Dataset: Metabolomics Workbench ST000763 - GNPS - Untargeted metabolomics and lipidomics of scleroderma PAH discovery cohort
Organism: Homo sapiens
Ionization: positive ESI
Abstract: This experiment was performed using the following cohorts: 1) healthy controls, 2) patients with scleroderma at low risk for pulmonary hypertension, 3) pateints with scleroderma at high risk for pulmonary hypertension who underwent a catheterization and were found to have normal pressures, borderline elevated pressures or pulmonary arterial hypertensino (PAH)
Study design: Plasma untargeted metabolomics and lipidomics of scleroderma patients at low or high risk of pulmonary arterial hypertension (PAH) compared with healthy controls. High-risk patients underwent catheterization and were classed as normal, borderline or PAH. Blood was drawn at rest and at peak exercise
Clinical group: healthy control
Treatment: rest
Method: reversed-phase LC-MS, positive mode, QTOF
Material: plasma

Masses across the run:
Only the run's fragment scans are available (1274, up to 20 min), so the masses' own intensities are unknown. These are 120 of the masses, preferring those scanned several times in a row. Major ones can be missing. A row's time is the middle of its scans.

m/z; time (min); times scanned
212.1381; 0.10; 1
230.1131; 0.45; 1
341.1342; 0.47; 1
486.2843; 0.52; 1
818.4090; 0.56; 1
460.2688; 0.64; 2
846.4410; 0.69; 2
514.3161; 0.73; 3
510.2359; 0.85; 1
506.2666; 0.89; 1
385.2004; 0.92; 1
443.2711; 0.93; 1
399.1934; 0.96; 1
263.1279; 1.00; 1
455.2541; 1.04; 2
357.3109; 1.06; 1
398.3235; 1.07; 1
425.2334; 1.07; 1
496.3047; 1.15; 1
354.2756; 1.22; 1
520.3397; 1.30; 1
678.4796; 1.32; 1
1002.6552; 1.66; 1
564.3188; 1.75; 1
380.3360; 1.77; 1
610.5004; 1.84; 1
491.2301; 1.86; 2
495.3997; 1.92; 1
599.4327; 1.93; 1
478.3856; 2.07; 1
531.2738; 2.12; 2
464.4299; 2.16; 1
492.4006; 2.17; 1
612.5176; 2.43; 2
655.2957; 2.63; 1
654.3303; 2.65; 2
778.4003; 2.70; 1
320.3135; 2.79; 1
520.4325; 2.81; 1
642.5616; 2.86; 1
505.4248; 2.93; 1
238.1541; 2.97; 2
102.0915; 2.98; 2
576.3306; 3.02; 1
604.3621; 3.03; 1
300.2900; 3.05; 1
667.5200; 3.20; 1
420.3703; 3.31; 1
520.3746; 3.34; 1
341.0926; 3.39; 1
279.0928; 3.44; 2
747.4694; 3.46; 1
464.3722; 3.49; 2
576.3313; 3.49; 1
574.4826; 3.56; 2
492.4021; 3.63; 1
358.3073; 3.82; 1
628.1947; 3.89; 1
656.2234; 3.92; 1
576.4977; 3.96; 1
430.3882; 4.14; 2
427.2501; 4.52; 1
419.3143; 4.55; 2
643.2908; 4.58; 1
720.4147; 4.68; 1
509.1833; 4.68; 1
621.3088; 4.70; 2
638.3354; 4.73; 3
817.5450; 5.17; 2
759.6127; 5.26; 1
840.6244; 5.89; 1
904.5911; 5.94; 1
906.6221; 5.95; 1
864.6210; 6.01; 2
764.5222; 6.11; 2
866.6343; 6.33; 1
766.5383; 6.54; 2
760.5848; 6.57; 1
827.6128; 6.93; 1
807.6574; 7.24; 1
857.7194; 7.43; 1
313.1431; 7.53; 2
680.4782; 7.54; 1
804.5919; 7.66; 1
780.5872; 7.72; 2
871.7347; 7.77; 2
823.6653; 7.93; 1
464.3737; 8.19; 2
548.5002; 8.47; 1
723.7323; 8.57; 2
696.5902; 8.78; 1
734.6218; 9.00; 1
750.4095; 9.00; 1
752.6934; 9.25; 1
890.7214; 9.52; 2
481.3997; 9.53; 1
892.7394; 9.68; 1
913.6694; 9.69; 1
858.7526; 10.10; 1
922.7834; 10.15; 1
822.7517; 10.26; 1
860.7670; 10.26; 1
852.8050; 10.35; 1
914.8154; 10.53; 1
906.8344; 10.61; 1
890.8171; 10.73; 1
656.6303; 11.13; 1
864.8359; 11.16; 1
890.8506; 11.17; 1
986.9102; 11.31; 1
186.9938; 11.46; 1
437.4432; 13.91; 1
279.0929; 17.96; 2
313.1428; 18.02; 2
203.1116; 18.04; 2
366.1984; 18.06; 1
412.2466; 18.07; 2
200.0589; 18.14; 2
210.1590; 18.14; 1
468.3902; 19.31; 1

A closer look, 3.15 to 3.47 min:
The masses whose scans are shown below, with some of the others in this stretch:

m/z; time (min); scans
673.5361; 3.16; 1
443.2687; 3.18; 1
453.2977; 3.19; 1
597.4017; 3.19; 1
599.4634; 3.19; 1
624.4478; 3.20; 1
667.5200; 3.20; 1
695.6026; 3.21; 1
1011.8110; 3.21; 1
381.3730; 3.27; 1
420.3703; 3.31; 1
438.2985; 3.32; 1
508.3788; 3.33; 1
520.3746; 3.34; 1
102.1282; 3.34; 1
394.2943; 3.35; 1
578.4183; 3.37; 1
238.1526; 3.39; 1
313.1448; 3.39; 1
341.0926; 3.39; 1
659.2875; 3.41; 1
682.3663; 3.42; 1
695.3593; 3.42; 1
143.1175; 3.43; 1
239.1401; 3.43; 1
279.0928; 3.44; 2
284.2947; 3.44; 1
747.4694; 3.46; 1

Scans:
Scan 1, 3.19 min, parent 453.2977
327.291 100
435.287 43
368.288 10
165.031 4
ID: Ion C22H46O7P+, likely [M+H]+ of C22H45O7P; structure open. Confidence 0.82.
Structure candidates for C22H45O7P [M+H]+, most likely first:
CCCCCCCCCCCCCCCCC(=O)OCC(O)COP(=O)(OC)OC (in silico), p=0.15
none of these, p=0.85
Peak assignments:
165.031 = C5H10O4P+
327.291 = C20H39O3+
435.287 = C22H44O6P+

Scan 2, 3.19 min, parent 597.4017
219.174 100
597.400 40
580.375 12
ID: Formula candidates: C34H53N4O5+, score 0.18. Losses from the precursor: NH3 to 580.375.

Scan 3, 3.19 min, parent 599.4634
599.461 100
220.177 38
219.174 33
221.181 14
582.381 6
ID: Best ion formula, uncertain: C36H64NaO5+. This ion alone may not settle the call.

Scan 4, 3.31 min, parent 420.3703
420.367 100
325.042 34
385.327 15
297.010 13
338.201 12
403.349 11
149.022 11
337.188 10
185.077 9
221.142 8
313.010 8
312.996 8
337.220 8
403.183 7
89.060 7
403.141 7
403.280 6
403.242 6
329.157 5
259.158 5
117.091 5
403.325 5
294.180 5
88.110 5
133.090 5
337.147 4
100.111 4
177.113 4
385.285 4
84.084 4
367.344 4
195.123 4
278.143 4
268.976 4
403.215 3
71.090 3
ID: Best ion formula, uncertain: C23H50NO5+. A better scan would help confirm this.

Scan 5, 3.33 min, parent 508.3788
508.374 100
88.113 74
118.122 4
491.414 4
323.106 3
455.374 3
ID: Formula candidates: C33H50NO3+, score 0.23. Fragments with one fitting formula: 118.122 C6H16NO+, 88.113 C5H14N+.

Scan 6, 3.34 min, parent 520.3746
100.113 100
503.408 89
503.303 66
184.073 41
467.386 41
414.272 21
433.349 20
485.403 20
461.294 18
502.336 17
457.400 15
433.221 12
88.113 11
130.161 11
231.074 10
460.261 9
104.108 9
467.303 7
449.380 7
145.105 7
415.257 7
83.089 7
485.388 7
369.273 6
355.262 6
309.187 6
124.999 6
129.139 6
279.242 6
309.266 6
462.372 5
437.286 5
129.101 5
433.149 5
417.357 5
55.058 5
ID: Best ion formula, uncertain: C27H55NO6P+.

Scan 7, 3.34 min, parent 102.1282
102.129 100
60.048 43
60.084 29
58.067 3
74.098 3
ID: Best ion formula, uncertain: C6H16N+.

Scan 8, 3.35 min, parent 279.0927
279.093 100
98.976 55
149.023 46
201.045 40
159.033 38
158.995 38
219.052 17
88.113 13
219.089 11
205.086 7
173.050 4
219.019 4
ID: Best ion formula, uncertain: C18H16OP+. This spectrum alone may not be enough to confirm it. Some main peaks are unassigned, so the spectrum may be mixed.

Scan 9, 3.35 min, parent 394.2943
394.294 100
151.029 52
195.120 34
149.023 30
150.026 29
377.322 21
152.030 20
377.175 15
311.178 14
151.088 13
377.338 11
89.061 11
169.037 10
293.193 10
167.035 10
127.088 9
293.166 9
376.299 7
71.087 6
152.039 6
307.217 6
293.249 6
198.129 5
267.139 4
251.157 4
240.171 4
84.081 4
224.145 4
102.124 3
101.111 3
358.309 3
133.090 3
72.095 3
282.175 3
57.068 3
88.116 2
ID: Fragments with one fitting formula: 127.088 C6H11N2O+, 84.081 C5H10N+, 71.087 C5H11+.

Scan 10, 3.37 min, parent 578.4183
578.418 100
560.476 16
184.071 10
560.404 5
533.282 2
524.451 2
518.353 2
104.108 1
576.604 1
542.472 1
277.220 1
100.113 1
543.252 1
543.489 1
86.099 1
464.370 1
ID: Best ion formula, uncertain: C30H61NO7P+. A better scan would help confirm this.

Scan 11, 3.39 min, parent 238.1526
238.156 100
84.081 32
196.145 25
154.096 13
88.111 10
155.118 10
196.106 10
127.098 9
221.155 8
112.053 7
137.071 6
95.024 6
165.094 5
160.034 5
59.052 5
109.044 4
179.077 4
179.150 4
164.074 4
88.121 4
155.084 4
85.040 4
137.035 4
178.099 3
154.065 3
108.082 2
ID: Losses from the precursor: C3H6 to 196.106. Fragments with one fitting formula: 88.111 C5H14N+, 85.040 C3H5N2O+, 84.081 C5H10N+. Often a marker: 84.081 (lysine or pipecolate immonium); isomers are possible.

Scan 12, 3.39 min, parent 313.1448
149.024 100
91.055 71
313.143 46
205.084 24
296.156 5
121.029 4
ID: Likely Benzyl butyl phthalate, CCCCOC(=O)c1ccccc1C(=O)OCc1ccccc1 or a close isomer (C19H20O4, [M+H]+). Confidence 0.81. Class: Benzene and substituted derivatives.
Structure candidates for C19H20O4 [M+H]+, most likely first:
Benzyl butyl phthalate, CCCCOC(=O)c1ccccc1C(=O)OCc1ccccc1, p=0.45
none of these, p=0.55
Peak assignments:
91.055 = C7H7+
121.029 = C7H5O2+
149.024 = C8H5O3+
313.143 = C19H21O4+ precursor

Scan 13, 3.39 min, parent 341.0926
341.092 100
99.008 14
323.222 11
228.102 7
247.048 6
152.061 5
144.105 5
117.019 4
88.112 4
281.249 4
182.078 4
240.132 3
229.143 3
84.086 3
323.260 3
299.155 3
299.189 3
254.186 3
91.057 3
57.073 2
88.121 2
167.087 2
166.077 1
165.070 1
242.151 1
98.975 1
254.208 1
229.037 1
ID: Best ion formula, uncertain: C19H18O4P+. A better scan would help confirm this.

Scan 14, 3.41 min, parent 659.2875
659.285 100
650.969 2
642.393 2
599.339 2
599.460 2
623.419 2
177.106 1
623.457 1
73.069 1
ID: Best ion formula, uncertain: C33H50NaO8P2+. This ion alone may not settle the call.

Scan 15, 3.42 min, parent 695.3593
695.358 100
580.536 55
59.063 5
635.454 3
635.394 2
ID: Best ion formula, uncertain: C35H57N2O8P2+. This ion alone may not settle the call.

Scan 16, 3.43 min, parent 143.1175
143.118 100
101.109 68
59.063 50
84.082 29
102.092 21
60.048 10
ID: Best ion formula, uncertain: C7H15N2O+. This ion alone may not settle the call.

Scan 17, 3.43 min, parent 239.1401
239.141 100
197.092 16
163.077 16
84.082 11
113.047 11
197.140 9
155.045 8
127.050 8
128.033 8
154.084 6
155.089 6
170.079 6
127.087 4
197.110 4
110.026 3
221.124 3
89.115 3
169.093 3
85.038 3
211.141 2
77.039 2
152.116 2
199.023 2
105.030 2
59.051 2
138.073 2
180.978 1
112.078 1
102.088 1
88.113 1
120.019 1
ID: Formula candidates: C12H19N2O3+, score 0.11. Fragments with one fitting formula: 155.045 C6H7N2O3+, 88.113 C5H14N+, 84.082 C5H10N+, 77.039 C6H5+. Often a marker: 84.082 (lysine or pipecolate immonium); isomers are possible.

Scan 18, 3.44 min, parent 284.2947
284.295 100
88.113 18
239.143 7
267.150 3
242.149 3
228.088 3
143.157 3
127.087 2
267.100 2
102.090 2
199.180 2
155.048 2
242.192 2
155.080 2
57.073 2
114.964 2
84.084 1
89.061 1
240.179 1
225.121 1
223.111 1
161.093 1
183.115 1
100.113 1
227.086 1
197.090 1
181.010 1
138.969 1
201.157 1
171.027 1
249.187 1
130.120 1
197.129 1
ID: Composition C18H38NO+; not identified further.

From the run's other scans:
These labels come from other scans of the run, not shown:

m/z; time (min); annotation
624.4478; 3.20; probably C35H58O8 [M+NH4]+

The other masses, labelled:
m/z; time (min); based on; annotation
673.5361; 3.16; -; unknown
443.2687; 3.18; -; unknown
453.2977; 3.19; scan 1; probably C22H45O7P [M+H]+
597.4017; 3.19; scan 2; unknown
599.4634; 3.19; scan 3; tentatively C36H64NaO5+
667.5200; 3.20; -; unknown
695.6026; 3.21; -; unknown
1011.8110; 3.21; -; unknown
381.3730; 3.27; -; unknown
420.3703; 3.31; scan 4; tentatively C23H50NO5+
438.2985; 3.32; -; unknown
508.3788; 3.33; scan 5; unknown
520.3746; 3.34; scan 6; tentatively C27H55NO6P+
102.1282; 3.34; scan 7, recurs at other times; tentatively C6H16N+ (perhaps background, or a peak's tail)
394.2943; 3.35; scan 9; unknown
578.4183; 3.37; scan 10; tentatively C30H61NO7P+
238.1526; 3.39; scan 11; unknown
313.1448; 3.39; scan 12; likely Benzyl butyl phthalate or an isomer, C19H20O4 [M+H]+, usually a lab contaminant
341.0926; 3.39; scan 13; tentatively C19H18O4P+
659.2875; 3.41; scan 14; tentatively C33H50NaO8P2+
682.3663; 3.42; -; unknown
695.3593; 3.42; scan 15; tentatively C35H57N2O8P2+
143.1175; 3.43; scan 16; tentatively C7H15N2O+
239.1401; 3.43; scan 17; unknown
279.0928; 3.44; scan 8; tentatively C18H16OP+ (the spectrum may be mixed)
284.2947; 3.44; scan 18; probably C18H38NO+
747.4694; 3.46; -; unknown